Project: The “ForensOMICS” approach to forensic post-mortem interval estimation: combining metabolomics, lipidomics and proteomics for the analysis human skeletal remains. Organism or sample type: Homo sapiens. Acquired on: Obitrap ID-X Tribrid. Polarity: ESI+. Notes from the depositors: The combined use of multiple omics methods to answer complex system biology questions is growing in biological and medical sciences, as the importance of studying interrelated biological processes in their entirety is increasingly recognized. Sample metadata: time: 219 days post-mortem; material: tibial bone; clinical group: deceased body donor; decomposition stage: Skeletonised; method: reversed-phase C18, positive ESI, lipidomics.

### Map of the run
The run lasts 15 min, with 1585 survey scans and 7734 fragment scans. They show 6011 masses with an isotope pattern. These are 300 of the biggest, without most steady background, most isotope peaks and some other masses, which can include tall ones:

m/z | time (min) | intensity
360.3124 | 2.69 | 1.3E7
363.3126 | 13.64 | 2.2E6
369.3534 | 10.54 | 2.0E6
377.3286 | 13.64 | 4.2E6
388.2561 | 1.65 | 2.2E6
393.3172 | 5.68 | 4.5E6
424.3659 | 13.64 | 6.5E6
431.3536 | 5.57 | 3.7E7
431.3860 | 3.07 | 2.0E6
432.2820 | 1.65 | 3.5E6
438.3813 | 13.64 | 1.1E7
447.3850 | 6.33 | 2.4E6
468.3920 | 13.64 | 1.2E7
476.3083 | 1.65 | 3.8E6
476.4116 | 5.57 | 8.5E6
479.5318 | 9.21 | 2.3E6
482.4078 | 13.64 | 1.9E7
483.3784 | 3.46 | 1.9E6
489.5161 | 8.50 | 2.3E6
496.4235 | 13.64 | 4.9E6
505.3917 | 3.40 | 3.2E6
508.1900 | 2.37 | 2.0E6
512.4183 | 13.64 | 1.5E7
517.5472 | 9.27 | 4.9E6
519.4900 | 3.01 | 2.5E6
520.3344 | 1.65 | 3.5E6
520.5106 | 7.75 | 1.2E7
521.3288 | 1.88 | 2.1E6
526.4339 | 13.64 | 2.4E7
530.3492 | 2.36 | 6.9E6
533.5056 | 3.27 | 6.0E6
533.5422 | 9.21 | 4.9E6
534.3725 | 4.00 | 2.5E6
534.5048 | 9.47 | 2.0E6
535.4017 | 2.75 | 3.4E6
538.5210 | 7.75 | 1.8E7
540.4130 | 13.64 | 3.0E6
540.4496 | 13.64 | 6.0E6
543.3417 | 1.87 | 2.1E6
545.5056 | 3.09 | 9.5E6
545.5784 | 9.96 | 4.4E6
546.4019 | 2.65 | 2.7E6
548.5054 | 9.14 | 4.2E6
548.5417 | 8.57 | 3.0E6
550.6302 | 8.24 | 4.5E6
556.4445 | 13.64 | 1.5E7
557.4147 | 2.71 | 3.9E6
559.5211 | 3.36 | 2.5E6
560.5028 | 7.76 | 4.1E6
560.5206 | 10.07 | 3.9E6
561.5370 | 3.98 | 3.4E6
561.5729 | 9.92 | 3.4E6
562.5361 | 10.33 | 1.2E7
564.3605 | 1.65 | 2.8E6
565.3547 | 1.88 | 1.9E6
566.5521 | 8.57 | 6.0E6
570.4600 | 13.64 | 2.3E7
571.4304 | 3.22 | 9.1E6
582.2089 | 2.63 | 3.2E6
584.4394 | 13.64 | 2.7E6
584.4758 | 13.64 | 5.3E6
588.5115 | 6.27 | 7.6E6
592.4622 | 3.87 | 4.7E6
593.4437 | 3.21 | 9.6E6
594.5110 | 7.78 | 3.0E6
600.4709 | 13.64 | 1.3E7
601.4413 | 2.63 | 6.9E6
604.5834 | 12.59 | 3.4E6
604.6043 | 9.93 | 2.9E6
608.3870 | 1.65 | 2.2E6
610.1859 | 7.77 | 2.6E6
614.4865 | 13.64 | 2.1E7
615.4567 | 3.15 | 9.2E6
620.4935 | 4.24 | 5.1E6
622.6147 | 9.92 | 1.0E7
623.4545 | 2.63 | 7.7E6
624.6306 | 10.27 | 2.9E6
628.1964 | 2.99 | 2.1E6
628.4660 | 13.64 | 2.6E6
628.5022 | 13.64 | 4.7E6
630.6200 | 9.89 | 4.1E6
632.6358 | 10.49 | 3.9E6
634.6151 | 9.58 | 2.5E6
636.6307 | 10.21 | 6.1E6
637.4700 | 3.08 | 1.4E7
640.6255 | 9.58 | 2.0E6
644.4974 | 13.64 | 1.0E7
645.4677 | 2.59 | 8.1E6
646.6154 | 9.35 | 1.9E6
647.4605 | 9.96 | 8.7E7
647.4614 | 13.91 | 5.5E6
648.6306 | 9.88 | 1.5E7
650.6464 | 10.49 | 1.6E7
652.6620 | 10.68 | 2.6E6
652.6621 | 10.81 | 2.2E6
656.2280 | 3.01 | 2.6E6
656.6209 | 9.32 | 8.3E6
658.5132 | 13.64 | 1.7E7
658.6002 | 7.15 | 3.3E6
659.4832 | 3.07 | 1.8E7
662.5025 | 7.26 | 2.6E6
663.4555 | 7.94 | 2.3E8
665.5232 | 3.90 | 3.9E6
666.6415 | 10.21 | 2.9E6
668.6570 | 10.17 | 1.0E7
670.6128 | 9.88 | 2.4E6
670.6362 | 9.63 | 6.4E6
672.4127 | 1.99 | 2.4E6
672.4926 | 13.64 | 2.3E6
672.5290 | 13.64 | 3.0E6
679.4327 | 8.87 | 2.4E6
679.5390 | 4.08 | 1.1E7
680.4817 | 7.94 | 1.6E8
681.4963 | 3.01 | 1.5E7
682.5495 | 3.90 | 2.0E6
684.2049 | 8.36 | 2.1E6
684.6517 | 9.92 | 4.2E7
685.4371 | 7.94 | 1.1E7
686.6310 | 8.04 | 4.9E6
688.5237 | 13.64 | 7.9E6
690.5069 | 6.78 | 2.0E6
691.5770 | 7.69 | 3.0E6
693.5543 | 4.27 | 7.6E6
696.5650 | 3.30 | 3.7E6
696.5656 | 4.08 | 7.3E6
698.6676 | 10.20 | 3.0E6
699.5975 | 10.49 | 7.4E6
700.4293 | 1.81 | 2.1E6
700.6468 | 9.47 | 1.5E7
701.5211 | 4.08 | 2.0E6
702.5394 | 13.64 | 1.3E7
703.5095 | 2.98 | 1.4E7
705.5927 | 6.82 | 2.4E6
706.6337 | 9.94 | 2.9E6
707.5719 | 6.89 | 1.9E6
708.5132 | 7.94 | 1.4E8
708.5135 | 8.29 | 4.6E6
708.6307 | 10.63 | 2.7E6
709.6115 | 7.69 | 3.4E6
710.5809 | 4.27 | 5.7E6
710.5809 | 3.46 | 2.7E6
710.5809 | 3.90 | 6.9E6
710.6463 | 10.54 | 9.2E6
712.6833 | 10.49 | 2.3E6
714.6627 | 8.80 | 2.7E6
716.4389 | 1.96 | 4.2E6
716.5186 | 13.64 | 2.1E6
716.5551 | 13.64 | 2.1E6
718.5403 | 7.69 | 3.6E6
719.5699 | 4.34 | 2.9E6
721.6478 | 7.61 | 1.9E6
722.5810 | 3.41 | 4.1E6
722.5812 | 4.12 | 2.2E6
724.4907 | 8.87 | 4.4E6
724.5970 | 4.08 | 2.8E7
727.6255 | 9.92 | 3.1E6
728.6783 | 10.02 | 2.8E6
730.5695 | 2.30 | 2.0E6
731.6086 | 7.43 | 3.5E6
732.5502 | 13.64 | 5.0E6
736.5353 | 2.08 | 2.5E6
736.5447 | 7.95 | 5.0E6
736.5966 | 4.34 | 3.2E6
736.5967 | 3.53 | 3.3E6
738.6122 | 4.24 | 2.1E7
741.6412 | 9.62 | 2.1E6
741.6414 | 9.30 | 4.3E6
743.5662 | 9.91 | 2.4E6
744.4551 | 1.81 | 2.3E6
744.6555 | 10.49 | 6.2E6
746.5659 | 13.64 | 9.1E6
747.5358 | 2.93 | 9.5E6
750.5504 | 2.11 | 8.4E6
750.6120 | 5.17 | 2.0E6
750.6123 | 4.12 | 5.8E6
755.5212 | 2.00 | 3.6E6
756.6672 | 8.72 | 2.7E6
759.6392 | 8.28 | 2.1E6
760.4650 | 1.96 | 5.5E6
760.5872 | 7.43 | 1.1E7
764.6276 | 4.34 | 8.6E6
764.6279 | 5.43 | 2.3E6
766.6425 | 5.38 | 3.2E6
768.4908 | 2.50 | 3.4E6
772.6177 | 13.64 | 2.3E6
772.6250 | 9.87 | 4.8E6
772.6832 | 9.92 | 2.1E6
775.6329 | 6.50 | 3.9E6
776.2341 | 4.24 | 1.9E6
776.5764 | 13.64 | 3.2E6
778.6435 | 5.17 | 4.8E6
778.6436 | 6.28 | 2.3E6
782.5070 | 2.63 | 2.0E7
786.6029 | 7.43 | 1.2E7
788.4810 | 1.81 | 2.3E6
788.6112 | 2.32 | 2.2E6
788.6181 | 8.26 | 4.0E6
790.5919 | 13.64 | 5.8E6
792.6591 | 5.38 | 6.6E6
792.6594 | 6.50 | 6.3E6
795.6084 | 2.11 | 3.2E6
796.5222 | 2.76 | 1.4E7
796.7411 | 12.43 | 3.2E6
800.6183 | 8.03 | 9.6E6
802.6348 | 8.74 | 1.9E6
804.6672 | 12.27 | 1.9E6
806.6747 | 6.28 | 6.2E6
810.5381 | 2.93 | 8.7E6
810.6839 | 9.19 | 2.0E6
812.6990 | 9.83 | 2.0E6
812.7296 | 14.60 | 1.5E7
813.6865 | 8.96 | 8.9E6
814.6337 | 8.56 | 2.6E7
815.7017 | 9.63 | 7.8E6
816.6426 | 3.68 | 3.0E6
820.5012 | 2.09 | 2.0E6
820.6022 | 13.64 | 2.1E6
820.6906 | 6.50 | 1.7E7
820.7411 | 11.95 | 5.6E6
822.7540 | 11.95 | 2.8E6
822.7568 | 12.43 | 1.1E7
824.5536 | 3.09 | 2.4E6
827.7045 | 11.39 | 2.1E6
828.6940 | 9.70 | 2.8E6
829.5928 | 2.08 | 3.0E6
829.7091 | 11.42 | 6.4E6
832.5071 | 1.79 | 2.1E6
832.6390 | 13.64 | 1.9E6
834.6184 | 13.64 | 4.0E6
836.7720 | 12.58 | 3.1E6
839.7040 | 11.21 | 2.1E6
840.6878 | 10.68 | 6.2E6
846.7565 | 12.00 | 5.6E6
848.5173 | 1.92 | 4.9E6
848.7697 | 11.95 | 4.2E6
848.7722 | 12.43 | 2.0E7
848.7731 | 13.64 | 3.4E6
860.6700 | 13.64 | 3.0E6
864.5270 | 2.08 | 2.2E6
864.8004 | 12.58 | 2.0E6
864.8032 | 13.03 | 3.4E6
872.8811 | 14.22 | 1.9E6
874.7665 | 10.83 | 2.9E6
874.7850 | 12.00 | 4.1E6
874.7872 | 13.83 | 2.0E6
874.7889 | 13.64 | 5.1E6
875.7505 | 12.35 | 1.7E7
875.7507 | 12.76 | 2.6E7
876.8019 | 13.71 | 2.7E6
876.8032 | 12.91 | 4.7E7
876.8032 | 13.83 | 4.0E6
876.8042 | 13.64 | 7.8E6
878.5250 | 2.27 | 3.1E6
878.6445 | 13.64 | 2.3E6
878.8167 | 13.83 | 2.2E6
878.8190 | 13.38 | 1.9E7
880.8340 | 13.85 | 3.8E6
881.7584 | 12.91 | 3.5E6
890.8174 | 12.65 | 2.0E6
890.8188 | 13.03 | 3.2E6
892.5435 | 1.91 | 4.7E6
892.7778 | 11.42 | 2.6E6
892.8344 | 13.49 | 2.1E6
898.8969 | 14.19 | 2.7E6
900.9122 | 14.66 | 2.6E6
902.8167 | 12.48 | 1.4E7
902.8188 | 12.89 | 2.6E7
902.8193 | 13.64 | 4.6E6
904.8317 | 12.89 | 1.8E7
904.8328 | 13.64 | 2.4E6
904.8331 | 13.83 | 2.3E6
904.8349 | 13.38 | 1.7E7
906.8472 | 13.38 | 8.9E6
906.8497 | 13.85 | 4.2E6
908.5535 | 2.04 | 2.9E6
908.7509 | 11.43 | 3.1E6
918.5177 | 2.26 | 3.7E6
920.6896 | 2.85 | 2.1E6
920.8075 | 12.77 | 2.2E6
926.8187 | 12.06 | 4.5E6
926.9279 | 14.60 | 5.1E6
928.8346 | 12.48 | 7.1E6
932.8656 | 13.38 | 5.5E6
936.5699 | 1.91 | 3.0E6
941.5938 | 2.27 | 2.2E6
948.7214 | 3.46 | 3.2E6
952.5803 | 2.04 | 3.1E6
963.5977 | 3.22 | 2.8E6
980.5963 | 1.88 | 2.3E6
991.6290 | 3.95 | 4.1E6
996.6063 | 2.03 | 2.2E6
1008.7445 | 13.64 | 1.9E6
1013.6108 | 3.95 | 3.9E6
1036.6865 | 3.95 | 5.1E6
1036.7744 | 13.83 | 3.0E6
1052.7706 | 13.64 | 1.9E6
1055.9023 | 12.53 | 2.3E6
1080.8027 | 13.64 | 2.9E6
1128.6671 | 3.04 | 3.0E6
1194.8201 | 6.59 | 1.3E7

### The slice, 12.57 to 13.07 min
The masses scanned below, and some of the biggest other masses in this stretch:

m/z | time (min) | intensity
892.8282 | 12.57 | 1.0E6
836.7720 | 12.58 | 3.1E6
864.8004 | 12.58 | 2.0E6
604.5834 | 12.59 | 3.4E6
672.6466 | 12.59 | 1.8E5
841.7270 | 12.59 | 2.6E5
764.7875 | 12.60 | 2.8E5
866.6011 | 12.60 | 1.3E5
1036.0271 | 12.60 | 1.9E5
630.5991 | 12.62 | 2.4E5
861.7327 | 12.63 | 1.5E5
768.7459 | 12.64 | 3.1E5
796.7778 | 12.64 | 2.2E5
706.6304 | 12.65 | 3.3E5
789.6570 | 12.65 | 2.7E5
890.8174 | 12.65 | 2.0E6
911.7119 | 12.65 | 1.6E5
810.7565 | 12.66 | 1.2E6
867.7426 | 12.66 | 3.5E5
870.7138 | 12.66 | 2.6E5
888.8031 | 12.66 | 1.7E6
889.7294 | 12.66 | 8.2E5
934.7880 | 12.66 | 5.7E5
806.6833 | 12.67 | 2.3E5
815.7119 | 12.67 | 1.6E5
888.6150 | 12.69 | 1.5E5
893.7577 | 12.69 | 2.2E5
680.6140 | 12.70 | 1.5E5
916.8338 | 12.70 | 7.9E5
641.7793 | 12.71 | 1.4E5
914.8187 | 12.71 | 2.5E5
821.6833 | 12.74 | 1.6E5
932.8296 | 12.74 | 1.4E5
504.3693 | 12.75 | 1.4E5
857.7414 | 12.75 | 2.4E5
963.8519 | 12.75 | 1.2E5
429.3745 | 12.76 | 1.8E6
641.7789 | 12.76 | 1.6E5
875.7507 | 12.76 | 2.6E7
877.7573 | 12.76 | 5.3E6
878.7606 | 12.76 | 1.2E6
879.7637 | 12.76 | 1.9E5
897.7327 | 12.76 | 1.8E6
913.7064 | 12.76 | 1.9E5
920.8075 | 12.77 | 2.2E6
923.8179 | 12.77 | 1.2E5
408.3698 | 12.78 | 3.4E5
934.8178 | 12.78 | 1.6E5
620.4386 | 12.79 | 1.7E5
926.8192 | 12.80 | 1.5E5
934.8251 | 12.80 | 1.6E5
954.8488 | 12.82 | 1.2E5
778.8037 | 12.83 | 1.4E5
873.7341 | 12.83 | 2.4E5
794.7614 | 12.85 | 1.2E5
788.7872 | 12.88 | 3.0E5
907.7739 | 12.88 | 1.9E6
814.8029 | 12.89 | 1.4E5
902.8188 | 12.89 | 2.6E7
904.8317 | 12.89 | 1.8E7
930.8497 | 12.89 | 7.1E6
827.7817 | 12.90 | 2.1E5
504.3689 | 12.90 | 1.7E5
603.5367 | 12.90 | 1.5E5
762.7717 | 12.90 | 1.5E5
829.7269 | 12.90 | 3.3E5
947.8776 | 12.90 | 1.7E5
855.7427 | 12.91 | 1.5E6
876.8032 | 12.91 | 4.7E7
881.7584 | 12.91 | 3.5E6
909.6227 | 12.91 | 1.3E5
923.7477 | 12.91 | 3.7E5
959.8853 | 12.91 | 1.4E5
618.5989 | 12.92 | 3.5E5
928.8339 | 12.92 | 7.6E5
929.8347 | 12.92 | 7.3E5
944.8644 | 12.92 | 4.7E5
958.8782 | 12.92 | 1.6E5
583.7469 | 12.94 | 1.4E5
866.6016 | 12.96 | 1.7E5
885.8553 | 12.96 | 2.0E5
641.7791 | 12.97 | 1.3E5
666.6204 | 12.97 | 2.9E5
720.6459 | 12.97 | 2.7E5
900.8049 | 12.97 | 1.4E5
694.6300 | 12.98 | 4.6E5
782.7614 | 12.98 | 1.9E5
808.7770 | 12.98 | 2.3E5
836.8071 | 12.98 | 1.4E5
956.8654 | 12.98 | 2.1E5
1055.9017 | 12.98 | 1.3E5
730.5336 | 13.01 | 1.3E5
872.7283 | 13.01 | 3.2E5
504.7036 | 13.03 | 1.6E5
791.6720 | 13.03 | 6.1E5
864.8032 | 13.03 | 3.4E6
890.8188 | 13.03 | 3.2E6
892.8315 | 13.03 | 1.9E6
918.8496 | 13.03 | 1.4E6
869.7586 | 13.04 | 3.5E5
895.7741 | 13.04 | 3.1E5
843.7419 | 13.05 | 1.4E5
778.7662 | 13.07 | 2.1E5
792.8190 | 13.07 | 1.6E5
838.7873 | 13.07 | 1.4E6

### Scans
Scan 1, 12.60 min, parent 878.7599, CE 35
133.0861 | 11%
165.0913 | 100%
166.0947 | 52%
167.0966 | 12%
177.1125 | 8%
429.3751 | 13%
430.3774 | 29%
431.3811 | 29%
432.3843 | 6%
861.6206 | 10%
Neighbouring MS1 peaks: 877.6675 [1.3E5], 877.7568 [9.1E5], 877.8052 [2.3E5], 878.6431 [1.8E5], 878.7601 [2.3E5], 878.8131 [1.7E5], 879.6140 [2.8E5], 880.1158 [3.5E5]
The ion is C55H101NNaO5+. This ion alone may not settle the call. Confidence 0.95.
Peak formulas, by exact mass:
165.0913 C10H13O2+

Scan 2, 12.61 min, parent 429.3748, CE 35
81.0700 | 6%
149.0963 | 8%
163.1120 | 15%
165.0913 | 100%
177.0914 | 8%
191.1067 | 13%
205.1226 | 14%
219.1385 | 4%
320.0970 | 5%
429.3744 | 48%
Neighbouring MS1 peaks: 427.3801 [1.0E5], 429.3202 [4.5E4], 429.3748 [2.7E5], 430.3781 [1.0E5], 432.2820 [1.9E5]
The ion is C29H49O2+. Confidence 0.98.
Candidates for C29H48O2 [M+H]+, with the chance of each:
0.26 Cc1c(C)c2c(c(C)c1O)CCC(C)(C=CCC(C)CCCC(C)CCCC(C)C)O2
0.74 something else
Peak formulas, by exact mass:
81.0700 C6H9+
149.0963 C10H13O+
163.1120 C11H15O+
165.0913 C10H13O2+
177.0914 C11H13O2+
191.1067 C12H15O2+
205.1226 C13H17O2+
219.1385 C14H19O2+
429.3744 precursor

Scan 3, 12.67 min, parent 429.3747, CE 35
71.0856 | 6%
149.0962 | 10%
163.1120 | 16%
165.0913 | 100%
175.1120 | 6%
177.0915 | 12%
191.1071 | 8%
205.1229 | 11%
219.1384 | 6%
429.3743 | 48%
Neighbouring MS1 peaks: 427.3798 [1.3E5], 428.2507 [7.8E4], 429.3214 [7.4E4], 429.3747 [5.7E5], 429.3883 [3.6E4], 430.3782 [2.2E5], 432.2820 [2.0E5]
The ion is C29H49O2+. Confidence 0.98.
Candidates for C29H48O2 [M+H]+, with the chance of each:
0.26 Cc1c(C)c2c(c(C)c1O)CCC(C)(C=CCC(C)CCCC(C)CCCC(C)C)O2
0.74 something else
Peak formulas, by exact mass:
71.0856 C5H11+
149.0962 C10H13O+
163.1120 C11H15O+
165.0913 C10H13O2+
175.1120 C12H15O+
177.0915 C11H13O2+
191.1071 C12H15O2+
205.1229 C13H17O2+
219.1384 C14H19O2+
429.3743 precursor

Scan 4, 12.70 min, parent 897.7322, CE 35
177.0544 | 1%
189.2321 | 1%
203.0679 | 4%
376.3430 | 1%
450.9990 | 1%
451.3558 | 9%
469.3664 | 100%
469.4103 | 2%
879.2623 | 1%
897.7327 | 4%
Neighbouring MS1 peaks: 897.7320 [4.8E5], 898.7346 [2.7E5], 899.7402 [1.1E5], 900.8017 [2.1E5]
Tentative composition C55H102KO6+.
Peak formulas, by exact mass:
203.0679 C7H16KO4+
451.3558 C26H52KO3+
469.3664 C26H54KO4+
897.7327 precursor

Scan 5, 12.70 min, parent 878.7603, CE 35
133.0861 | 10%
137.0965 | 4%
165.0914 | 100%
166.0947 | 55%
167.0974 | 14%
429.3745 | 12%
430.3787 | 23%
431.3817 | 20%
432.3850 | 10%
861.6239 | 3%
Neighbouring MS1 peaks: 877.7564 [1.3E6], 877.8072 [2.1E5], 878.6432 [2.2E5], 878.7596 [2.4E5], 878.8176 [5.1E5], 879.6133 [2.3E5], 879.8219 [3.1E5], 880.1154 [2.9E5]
The ion is C55H101NNaO5+. This ion alone may not settle the call. Confidence 0.95.
Peak formulas, by exact mass:
137.0965 C9H13O+
165.0914 C10H13O2+
429.3745 C29H49O2+
432.3850 C28H50NO2+

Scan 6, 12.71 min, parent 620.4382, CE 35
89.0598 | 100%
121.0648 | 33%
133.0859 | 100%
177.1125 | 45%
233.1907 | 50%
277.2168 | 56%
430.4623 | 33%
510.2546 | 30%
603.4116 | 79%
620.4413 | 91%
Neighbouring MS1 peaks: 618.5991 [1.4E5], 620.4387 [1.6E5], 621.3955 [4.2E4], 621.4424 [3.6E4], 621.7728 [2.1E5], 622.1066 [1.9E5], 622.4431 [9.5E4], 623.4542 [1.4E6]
Likely formula C32H58O10 ([M+NH4]+, ion C32H62NO10+). Confidence 0.93.
Candidates for C32H58O10 [M+NH4]+, with the chance of each:
0.29 Igepal CA, CC(C)(C)CC(C)(C)c1ccc(OCCOCCOCCOCCOCCOCCOCCOCCOCCO)cc1
0.17 CCCCCCCCc1ccc(OCCOCCOCCOCCOCCOCCOCCOCCOCCO)cc1
0.03 CCCCCCCCc1ccccc1OCCOCCOCCOCCOCCOCCOCCOCCOCCO
0.51 something else
Peak formulas, by exact mass:
89.0598 C4H9O2+
121.0648 C8H9O+
177.1125 C8H17O4+
233.1907 C16H25O+
277.2168 C18H29O2+
603.4116 C32H59O10+ (NH3 lost)
620.4413 precursor

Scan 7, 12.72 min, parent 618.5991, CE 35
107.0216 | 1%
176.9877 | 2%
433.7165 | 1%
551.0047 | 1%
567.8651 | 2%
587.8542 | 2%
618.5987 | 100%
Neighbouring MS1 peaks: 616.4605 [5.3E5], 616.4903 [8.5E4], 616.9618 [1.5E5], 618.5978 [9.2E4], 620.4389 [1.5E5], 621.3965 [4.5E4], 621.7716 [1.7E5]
Reads as inorganic or metal-containing ion. Confidence 0.65.

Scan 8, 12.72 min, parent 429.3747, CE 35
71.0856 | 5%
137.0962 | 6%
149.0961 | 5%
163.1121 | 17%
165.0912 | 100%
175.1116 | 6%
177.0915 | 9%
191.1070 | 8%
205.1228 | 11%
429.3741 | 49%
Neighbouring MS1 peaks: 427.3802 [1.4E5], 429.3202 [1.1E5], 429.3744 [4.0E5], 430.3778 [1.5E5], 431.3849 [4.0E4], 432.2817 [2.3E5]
The ion is C29H49O2+. Confidence 0.98.
Candidates for C29H48O2 [M+H]+, with the chance of each:
0.26 Cc1c(C)c2c(c(C)c1O)CCC(C)(C=CCC(C)CCCC(C)CCCC(C)C)O2
0.74 something else
Peak formulas, by exact mass:
71.0856 C5H11+
137.0962 C9H13O+
149.0961 C10H13O+
163.1121 C11H15O+
165.0912 C10H13O2+
175.1116 C12H15O+
177.0915 C11H13O2+
191.1070 C12H15O2+
205.1228 C13H17O2+
429.3741 precursor

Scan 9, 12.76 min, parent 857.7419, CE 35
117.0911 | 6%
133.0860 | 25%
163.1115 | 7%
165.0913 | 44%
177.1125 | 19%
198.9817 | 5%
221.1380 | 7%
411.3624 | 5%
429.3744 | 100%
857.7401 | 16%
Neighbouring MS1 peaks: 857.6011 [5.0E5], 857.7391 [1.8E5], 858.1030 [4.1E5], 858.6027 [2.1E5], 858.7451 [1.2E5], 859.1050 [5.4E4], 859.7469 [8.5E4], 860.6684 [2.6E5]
The ion at 429.3744 would be the monomer if this is a proton-bound dimer. Small ions: 165.0913 C10H13O2+, 163.1115 C11H15O+, 117.0911 C6H13O2+. The spectrum may be mixed.

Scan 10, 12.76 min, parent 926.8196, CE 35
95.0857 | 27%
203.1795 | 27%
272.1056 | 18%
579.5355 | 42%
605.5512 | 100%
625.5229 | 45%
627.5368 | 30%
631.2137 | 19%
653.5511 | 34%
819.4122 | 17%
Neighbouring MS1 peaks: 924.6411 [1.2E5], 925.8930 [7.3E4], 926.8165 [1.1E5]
Likely formula C59H104O6 ([M+NH4]+, ion C59H108NO6+). Confidence 1.00.
Peak formulas, by exact mass:
95.0857 C7H11+
203.1795 C15H23+
272.1056 C16H16O4+•
579.5355 C37H71O4+
605.5512 C39H73O4+
627.5368 C41H71O4+
653.5511 C43H73O4+

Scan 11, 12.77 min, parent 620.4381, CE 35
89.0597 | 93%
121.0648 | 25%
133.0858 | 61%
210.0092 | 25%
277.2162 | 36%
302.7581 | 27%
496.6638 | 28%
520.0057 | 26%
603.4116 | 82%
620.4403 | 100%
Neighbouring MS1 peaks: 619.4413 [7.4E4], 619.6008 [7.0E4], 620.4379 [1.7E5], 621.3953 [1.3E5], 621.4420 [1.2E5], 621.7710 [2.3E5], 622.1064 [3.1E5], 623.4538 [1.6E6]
Tentative composition C32H62NO10+. Confidence 0.54.
Candidates for C32H58O10 [M+NH4]+, with the chance of each:
0.13 CCCCCCCCc1ccc(OCCOCCOCCOCCOCCOCCOCCOCCOCCO)cc1
0.87 something else
Peak formulas, by exact mass:
89.0597 C4H9O2+
121.0648 C8H9O+
277.2162 C18H29O2+
603.4116 C32H59O10+ (NH3 lost)
620.4403 precursor

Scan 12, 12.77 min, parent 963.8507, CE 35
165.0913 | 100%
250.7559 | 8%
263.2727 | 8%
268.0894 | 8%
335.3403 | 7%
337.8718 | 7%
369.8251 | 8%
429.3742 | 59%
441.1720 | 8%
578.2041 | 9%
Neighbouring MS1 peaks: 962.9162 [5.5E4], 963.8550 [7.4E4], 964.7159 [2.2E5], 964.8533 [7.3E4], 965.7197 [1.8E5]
Small ions: 165.0913 C10H13O2+.

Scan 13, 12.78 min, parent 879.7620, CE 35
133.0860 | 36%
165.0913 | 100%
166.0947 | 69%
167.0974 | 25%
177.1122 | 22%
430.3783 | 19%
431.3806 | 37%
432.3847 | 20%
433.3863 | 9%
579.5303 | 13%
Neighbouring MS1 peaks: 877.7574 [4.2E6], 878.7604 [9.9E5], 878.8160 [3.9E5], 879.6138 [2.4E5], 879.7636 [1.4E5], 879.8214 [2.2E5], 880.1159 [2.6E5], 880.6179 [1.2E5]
Small ions: 165.0913 C10H13O2+. The spectrum may be mixed.

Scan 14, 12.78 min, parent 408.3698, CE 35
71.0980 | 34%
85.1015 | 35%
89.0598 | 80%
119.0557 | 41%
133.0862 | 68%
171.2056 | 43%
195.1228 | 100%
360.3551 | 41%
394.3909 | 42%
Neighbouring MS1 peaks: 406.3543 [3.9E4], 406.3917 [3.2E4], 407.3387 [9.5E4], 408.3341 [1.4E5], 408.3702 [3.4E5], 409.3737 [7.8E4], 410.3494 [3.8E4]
Tentative composition C22H50NO5+. Confidence 0.53.
Candidates for C22H46O5 [M+NH4]+, with the chance of each:
0.39 2-[2-[2-(2-tetradecoxyethoxy)ethoxy]ethoxy]ethanol, CCCCCCCCCCCCCCOCCOCCOCCOCCO
0.61 something else
Peak formulas, by exact mass:
85.1015 C6H13+
195.1228 C8H19O5+

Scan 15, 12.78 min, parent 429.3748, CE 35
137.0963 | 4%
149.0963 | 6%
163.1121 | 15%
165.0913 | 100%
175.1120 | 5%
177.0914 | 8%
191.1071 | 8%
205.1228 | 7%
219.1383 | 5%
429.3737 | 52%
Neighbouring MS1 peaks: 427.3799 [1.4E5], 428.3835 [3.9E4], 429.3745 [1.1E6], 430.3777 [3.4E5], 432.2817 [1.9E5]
The ion is C29H49O2+. Confidence 0.99.
Peak formulas, by exact mass:
137.0963 C9H13O+
149.0963 C10H13O+
163.1121 C11H15O+
165.0913 C10H13O2+
175.1120 C12H15O+
177.0914 C11H13O2+
191.1071 C12H15O2+
205.1228 C13H17O2+
219.1383 C14H19O2+
429.3737 precursor

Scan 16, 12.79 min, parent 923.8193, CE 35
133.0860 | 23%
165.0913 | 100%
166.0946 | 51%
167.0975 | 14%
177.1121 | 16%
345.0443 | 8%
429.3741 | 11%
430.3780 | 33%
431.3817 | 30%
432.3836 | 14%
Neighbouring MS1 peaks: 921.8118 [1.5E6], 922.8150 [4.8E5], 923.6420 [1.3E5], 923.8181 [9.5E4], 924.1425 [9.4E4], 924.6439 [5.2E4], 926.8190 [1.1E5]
Small ions: 165.0913 C10H13O2+. The spectrum may be mixed.

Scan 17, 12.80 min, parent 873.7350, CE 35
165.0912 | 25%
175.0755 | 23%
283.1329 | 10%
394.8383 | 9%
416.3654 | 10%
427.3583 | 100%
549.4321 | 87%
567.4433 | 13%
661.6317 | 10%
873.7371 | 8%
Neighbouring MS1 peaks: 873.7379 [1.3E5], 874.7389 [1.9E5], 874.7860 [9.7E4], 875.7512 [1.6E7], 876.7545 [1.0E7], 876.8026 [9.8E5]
Small ions: 165.0912 C10H13O2+.

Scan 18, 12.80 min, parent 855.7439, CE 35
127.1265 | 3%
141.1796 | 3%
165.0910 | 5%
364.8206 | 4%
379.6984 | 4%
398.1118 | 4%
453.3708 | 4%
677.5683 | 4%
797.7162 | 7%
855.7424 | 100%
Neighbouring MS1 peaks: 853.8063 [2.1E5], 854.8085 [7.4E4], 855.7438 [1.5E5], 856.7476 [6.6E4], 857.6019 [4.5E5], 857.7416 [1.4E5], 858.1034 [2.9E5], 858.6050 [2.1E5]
Tentative composition C55H99O6+. This scan alone may not settle the call.

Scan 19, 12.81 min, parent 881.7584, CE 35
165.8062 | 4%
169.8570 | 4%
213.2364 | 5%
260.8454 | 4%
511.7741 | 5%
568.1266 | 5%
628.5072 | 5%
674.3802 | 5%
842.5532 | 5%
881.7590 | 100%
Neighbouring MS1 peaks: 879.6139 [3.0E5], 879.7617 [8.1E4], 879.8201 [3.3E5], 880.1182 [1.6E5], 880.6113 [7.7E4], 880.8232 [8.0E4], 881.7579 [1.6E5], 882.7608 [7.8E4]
The ion is C55H102NaO6+. This ion alone may not settle the call.

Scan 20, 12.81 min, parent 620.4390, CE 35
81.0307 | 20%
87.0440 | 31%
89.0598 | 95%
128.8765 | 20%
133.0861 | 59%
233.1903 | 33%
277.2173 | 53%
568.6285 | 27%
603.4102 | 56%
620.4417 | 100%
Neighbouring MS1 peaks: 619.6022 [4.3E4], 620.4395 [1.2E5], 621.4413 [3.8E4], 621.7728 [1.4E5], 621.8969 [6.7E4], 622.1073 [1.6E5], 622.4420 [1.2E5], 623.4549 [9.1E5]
Likely formula C32H58O10 ([M+NH4]+, ion C32H62NO10+). Confidence 0.93.
Candidates for C32H58O10 [M+NH4]+, with the chance of each:
0.29 Igepal CA, CC(C)(C)CC(C)(C)c1ccc(OCCOCCOCCOCCOCCOCCOCCOCCOCCO)cc1
0.17 CCCCCCCCc1ccc(OCCOCCOCCOCCOCCOCCOCCOCCOCCO)cc1
0.03 CCCCCCCCc1ccccc1OCCOCCOCCOCCOCCOCCOCCOCCOCCO
0.51 something else
Peak formulas, by exact mass:
87.0440 C4H7O2+
89.0598 C4H9O2+
233.1903 C16H25O+
277.2173 C18H29O2+
603.4102 C32H59O10+ (NH3 lost)
620.4417 precursor

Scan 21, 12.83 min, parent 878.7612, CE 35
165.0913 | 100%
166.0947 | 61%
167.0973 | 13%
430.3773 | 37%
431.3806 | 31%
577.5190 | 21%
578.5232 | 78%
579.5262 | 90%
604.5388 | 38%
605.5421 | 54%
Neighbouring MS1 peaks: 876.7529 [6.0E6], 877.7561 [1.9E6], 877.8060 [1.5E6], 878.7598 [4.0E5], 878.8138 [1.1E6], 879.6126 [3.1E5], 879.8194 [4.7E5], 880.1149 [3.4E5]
Tentative composition C55H101NNaO5+. This ion alone may not settle the call. Confidence 0.62. The spectrum may be mixed.
Peak formulas, by exact mass:
165.0913 C10H13O2+

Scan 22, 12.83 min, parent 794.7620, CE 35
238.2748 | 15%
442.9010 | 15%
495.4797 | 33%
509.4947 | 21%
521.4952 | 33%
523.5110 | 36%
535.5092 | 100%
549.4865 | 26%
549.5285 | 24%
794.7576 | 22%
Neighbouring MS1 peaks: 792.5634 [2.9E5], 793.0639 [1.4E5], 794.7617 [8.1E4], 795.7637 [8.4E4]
Likely formula C50H96O5 ([M+NH4]+, ion C50H100NO5+).

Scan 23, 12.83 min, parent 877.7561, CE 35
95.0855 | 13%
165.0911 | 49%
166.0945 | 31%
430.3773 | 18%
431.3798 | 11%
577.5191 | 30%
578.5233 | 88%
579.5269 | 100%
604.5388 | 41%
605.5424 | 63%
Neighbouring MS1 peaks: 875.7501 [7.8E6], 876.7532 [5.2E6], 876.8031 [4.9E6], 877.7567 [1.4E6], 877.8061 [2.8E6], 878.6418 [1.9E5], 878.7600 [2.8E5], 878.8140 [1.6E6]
Small ions: 95.0855 C7H11+. The spectrum may be mixed.

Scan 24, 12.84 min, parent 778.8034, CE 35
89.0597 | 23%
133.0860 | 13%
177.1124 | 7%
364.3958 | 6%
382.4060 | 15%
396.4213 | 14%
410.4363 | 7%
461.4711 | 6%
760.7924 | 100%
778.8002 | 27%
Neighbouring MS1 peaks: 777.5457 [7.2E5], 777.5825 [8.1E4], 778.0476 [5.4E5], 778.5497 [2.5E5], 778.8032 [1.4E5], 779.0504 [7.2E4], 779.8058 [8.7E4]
Tentatively the lipid Cer 51:0;O2 (C51H103NO3, [M+H]+). Confidence 0.54. The spectrum may be mixed.
Peak formulas, by exact mass:
382.4060 C25H52NO+
396.4213 C26H54NO+
410.4363 C27H56NO+
760.7924 C51H102NO2+ (H2O lost)
778.8002 precursor

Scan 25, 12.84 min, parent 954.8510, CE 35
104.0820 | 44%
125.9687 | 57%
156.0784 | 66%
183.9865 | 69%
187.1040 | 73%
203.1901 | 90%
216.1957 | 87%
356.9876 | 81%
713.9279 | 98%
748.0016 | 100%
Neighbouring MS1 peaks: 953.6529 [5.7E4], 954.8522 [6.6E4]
Tentative composition C61H112NO6+.

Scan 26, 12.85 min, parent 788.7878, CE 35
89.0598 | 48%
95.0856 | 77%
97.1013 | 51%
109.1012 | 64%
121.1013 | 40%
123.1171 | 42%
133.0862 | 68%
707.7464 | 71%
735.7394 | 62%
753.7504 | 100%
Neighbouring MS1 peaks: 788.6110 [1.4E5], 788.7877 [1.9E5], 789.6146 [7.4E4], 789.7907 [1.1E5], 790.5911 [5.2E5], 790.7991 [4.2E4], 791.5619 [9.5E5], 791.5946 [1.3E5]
Tentative composition C52H102NO3+. This scan alone may not settle the call. Confidence 0.77.
Peak formulas, by exact mass:
95.0856 C7H11+
97.1013 C7H13+
109.1012 C8H13+
121.1013 C9H13+
123.1171 C9H15+
735.7394 C52H95O+ (2 H2O + NH3 lost)
753.7504 C52H97O2+ (H2O + NH3 lost)

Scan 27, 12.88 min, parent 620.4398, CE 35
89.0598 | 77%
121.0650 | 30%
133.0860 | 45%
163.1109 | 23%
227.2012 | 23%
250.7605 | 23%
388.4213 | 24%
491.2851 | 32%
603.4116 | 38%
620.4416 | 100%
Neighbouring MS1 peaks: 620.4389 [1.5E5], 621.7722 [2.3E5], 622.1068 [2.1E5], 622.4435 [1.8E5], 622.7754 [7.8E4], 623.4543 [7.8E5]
Likely formula C32H58O10 ([M+NH4]+, ion C32H62NO10+). Confidence 0.90.
Candidates for C32H58O10 [M+NH4]+, with the chance of each:
0.28 Igepal CA, CC(C)(C)CC(C)(C)c1ccc(OCCOCCOCCOCCOCCOCCOCCOCCOCCO)cc1
0.17 CCCCCCCCc1ccc(OCCOCCOCCOCCOCCOCCOCCOCCOCCO)cc1
0.03 CCCCCCCCc1ccccc1OCCOCCOCCOCCOCCOCCOCCOCCOCCO
0.52 something else
Peak formulas, by exact mass:
89.0598 C4H9O2+
121.0650 C8H9O+
163.1109 C11H15O+
227.2012 C14H27O2+
491.2851 C24H43O10+
603.4116 C32H59O10+ (NH3 lost)
620.4416 precursor

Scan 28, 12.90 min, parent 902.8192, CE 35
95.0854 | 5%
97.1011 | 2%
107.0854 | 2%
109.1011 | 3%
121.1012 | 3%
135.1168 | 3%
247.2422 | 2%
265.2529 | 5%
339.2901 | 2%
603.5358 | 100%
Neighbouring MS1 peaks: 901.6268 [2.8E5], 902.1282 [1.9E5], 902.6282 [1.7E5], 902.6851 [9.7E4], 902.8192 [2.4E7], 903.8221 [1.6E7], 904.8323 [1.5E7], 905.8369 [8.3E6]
Level 3: TG 54:3 | C57H104O6 | [M+NH4]+.
Peak formulas, by exact mass:
95.0854 C7H11+
265.2529 C18H33O+
603.5358 C39H71O4+

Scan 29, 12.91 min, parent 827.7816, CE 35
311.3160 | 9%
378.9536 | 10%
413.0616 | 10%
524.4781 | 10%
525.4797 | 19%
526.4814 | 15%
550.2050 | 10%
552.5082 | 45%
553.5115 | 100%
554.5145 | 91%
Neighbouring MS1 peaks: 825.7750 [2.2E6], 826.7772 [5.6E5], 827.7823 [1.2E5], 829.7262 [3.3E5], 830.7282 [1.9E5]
Unassigned.

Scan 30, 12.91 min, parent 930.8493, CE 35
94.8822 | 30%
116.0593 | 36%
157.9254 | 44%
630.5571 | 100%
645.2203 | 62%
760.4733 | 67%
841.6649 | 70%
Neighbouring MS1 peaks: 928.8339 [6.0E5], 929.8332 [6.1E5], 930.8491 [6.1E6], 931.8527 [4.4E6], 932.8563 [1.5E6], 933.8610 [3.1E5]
Tentative composition C59H112NO6+. Much of the strong signal is not assigned to this ion.

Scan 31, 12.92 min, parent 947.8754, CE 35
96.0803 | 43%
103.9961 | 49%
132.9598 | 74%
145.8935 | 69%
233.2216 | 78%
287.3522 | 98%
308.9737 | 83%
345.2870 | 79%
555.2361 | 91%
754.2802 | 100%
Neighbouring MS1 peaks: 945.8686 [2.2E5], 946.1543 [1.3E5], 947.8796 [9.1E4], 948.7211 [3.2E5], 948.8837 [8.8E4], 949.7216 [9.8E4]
Tentative composition C59H115N2O6+. This ion alone may not settle the call. Much of the strong signal is not assigned to this ion.

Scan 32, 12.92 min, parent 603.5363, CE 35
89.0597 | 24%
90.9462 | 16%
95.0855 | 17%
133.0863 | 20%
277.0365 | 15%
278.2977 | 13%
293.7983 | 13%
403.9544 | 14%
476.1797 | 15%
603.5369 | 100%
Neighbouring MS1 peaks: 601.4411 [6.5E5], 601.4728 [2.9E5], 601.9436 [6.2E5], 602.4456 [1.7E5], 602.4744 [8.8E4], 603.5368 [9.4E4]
Elutes with scan 28, which has this ion among its fragments, so it may be a piece formed before the scan. From this scan alone: Tentative composition C39H71O4+. Confidence 0.55.
Peak formulas, by exact mass:
95.0855 C7H11+
603.5369 precursor

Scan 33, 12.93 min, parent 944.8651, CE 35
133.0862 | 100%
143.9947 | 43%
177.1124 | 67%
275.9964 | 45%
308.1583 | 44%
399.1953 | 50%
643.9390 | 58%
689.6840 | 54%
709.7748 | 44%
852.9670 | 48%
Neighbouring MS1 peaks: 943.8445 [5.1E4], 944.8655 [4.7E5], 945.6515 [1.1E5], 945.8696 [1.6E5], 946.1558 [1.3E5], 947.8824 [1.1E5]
Tentative composition C60H114NO6+.

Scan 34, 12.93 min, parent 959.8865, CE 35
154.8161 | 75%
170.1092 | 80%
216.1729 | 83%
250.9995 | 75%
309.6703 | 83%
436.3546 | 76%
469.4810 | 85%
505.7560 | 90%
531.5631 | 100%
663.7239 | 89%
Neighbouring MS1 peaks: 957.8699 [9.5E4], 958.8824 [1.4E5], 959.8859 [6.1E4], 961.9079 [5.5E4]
Tentative composition C61H116NO6+. What was isolated is the M+1 isotope of that ion.

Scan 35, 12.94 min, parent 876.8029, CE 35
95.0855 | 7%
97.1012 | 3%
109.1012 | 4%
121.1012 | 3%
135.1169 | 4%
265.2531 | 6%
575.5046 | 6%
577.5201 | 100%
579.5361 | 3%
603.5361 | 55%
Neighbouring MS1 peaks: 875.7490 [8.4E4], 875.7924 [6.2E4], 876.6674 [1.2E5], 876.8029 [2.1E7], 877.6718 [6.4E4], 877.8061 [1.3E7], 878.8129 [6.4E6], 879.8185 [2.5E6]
Lipid: TG 52:2 (C55H102O6, [M+NH4]+).
Peak formulas, by exact mass:
95.0855 C7H11+
109.1012 C8H13+
265.2531 C18H33O+
575.5046 C37H67O4+
577.5201 C37H69O4+
603.5361 C39H71O4+

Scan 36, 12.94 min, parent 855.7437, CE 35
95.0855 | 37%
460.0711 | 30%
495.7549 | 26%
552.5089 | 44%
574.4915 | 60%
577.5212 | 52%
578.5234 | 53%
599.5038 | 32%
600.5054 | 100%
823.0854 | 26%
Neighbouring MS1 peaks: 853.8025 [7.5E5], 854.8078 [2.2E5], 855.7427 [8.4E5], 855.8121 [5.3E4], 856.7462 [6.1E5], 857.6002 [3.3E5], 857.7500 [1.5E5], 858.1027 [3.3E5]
Tentative composition C55H99O6+. This scan alone may not settle the call.

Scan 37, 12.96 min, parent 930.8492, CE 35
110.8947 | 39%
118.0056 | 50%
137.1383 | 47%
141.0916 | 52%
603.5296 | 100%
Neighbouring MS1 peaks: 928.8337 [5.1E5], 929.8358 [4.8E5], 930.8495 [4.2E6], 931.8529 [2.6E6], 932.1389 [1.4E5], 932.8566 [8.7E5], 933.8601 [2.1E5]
Tentative composition C59H112NO6+.

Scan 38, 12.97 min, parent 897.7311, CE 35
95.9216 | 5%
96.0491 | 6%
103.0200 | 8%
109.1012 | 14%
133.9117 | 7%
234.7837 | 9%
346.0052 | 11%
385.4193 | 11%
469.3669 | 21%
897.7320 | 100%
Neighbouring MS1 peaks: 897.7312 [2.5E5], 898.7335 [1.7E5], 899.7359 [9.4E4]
Tentative composition C55H102KO6+. This ion alone may not settle the call.

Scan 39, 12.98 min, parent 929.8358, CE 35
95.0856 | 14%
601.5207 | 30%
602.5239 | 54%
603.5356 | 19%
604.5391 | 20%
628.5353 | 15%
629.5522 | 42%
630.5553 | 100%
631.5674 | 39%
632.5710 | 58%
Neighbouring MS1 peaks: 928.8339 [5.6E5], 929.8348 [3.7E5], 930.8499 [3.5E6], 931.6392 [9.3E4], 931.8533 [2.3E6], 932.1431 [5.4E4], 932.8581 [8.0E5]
The ion is C59H110NO6+. What was isolated is the M+1 isotope of that ion.

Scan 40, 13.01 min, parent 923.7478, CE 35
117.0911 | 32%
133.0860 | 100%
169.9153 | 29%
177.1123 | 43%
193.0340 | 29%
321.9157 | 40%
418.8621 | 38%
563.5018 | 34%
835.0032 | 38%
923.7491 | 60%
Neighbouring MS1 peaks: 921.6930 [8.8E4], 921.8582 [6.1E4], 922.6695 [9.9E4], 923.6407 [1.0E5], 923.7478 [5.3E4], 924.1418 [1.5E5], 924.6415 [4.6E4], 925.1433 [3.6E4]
Appears at about the same time as scan 28, and together they fit one molecule, C57H104O6, as [M+NH4]+ there and [M+K]+ here. So this ion is probably C57H104KO6+.

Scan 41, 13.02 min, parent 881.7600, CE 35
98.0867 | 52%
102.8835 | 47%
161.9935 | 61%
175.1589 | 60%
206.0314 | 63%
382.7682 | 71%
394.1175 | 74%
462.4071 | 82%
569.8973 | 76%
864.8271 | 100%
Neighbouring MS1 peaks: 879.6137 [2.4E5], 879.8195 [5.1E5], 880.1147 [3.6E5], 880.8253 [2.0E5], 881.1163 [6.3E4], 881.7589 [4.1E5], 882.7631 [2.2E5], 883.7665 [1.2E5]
Comes out with scan 35, and together they fit one molecule, C55H102O6, as [M+NH4]+ there and [M+Na]+ here. The ion is then C55H102NaO6+.

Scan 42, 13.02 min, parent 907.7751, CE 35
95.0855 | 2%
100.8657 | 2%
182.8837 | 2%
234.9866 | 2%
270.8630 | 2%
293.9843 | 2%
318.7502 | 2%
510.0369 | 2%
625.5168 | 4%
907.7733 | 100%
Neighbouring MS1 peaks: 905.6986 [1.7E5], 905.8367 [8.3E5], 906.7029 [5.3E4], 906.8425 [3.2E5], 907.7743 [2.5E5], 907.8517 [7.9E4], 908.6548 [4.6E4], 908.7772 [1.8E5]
Appears at about the same time as scan 28, and the two masses fit one molecule, C57H104O6, as [M+NH4]+ there and [M+Na]+ here. Going by this scan only: Tentative composition C59H103O6+. This scan alone may not settle the call.

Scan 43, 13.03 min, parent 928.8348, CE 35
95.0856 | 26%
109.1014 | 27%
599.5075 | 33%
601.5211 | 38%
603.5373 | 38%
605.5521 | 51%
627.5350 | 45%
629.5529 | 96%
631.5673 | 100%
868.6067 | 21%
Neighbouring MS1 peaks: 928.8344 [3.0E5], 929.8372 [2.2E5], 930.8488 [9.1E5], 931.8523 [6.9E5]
Tentative composition C59H110NO6+.
Peak formulas, by exact mass:
95.0856 C7H11+
109.1014 C8H13+
601.5211 C39H69O4+
603.5373 C39H71O4+
605.5521 C39H73O4+
627.5350 C41H71O4+
629.5529 C41H73O4+
631.5673 C41H75O4+

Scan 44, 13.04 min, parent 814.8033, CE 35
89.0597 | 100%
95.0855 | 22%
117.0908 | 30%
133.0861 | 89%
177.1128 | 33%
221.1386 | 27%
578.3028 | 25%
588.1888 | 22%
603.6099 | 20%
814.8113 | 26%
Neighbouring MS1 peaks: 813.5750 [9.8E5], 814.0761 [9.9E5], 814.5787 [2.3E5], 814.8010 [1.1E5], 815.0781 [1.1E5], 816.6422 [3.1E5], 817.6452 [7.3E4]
Tentatively the lipid Cer 52:0;O2 (C52H105NO3, [M+Na]+). This ion alone may not settle the call. Confidence 0.65. The spectrum may be mixed.
Peak formulas, by exact mass:
95.0855 C7H11+
117.0908 C6H13O2+
603.6099 C41H79O2+

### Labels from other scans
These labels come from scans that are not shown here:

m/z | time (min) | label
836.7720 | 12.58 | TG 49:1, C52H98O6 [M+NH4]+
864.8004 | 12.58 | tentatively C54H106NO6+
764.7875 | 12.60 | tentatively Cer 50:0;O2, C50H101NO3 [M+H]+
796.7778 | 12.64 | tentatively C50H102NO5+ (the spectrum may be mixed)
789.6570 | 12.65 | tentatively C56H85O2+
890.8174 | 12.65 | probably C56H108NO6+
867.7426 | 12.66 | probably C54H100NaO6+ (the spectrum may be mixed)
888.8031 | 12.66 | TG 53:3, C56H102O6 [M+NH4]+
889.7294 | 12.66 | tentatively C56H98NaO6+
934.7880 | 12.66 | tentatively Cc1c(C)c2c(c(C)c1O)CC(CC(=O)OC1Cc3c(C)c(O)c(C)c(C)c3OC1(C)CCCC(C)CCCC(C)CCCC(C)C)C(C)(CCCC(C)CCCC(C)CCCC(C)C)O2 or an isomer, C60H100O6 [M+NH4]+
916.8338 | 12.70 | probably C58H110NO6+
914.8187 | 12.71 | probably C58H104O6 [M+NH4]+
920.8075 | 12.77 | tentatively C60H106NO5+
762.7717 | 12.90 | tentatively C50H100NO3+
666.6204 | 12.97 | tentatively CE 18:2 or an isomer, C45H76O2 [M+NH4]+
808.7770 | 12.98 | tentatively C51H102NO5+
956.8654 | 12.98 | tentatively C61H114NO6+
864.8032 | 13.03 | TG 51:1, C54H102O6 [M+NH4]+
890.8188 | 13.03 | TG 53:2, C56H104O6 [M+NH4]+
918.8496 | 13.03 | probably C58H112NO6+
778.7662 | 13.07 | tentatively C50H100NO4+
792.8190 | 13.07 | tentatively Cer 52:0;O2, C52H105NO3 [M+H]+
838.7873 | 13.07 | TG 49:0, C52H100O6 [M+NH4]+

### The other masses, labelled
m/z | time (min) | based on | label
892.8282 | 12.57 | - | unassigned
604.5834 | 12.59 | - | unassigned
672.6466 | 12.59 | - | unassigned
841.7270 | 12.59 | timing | probably [M+Na]+ of the molecule that gives 836.7720 (TG 49:1)
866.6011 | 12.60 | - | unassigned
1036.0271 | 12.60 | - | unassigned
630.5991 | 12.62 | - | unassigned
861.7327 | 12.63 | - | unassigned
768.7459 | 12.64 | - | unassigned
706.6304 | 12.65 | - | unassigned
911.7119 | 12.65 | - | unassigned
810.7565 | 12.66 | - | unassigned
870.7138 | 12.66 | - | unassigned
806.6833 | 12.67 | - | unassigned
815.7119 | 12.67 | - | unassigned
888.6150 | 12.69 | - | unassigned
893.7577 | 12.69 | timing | probably [M+Na]+ of the molecule that gives 888.8031 (TG 53:3)
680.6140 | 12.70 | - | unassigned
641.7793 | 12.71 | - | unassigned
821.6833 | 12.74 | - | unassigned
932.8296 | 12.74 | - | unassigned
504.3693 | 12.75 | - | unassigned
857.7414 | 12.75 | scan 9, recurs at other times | unassigned (perhaps background, or a peak's tail)
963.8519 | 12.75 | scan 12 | unassigned
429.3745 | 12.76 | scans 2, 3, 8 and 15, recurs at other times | C29H49O2+ (perhaps background, or a peak's tail)
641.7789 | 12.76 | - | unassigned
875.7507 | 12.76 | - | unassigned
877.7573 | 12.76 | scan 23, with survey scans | probably an isotope peak of 875.7507
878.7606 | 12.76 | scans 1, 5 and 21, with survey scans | probably an isotope peak of 875.7507, and not the ion that its scan alone suggests
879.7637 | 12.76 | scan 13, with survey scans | probably an isotope peak of 875.7507
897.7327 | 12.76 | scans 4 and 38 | tentatively C55H102KO6+
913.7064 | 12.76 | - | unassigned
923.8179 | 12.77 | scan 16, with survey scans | probably an isotope peak of 920.8075
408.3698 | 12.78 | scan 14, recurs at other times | tentatively C22H50NO5+ (perhaps background, or a peak's tail)
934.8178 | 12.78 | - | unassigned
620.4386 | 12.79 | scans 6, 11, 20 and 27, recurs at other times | probably C32H58O10 [M+NH4]+ (perhaps background, or a peak's tail)
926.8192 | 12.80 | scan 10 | probably C59H104O6 [M+NH4]+
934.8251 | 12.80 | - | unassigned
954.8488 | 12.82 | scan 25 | tentatively C61H112NO6+
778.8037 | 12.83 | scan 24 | tentatively Cer 51:0;O2, C51H103NO3 [M+H]+ (the spectrum may be mixed)
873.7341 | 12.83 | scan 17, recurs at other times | unassigned (perhaps background, or a peak's tail)
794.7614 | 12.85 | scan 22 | probably C50H96O5 [M+NH4]+
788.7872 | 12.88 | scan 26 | tentatively C52H102NO3+
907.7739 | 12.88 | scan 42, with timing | tentatively C59H103O6+, though it may just be [M+Na]+ of the molecule that gives 902.8188 (TG 54:3)
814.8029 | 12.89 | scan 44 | tentatively Cer 52:0;O2, C52H105NO3 [M+Na]+ (the spectrum may be mixed)
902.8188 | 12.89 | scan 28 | TG 54:3, C57H104O6 [M+NH4]+
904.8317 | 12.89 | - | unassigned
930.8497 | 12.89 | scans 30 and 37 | tentatively C59H112NO6+ (the spectrum may be mixed)
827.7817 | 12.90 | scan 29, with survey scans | probably an isotope peak of 824.7721
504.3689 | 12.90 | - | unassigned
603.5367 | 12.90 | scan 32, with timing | C39H71O4+, probably an in-source fragment of the molecule that gives 876.8032 (TG 52:2)
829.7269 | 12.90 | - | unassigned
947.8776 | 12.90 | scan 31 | tentatively C59H115N2O6+ (the spectrum may be mixed)
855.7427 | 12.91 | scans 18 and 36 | tentatively C55H99O6+
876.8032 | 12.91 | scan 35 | TG 52:2, C55H102O6 [M+NH4]+
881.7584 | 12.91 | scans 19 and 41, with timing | probably [M+Na]+ of the molecule that gives 876.8032 (TG 52:2)
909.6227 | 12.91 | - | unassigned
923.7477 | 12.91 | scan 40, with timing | probably [M+K]+ of the molecule that gives 902.8188 (TG 54:3)
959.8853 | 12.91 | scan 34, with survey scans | probably an isotope peak of 958.8782
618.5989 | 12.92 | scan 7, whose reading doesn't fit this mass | unassigned
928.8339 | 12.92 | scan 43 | tentatively C59H110NO6+
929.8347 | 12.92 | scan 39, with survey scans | probably an isotope peak of 928.8339
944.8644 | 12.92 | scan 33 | tentatively C60H114NO6+
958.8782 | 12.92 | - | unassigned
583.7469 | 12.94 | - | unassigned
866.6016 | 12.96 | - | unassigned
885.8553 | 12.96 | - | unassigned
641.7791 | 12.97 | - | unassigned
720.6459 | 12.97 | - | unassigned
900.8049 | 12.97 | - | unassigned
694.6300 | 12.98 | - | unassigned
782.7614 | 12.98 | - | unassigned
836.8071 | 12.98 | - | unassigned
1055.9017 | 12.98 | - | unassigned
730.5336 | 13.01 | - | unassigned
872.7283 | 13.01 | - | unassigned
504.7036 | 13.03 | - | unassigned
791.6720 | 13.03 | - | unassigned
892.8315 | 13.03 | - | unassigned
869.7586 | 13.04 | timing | probably [M+Na]+ of the molecule that gives 864.8032 (TG 51:1)
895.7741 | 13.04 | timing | probably [M+Na]+ of the molecule that gives 890.8188 (TG 53:2)
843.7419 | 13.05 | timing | probably [M+Na]+ of the molecule that gives 838.7873 (TG 49:0)

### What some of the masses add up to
- At 12.58 min, 2 masses probably come from one molecule, TG 49:1 (C52H98O6): 836.7720 [M+NH4]+ and 841.7270 [M+Na]+.
- At 12.66 min, 2 masses probably come from one molecule, TG 53:3 (C56H102O6): 888.8031 [M+NH4]+ and 893.7577 [M+Na]+.
- At 12.89 min, 2 masses probably come from one molecule, TG 54:3 (C57H104O6): 902.8188 [M+NH4]+ and 923.7477 [M+K]+.
- At 12.91 min, 3 masses probably come from one molecule, TG 52:2 (C55H102O6): 876.8032 [M+NH4]+, 881.7584 [M+Na]+ and 603.5367 fragment.
- At 13.03 min, 2 masses probably come from one molecule, TG 51:1 (C54H102O6): 864.8032 [M+NH4]+ and 869.7586 [M+Na]+.
- At 13.03 min, 2 masses probably come from one molecule, TG 53:2 (C56H104O6): 890.8188 [M+NH4]+ and 895.7741 [M+Na]+.
- At 13.07 min, 2 masses probably come from one molecule, TG 49:0 (C52H100O6): 838.7873 [M+NH4]+ and 843.7419 [M+Na]+.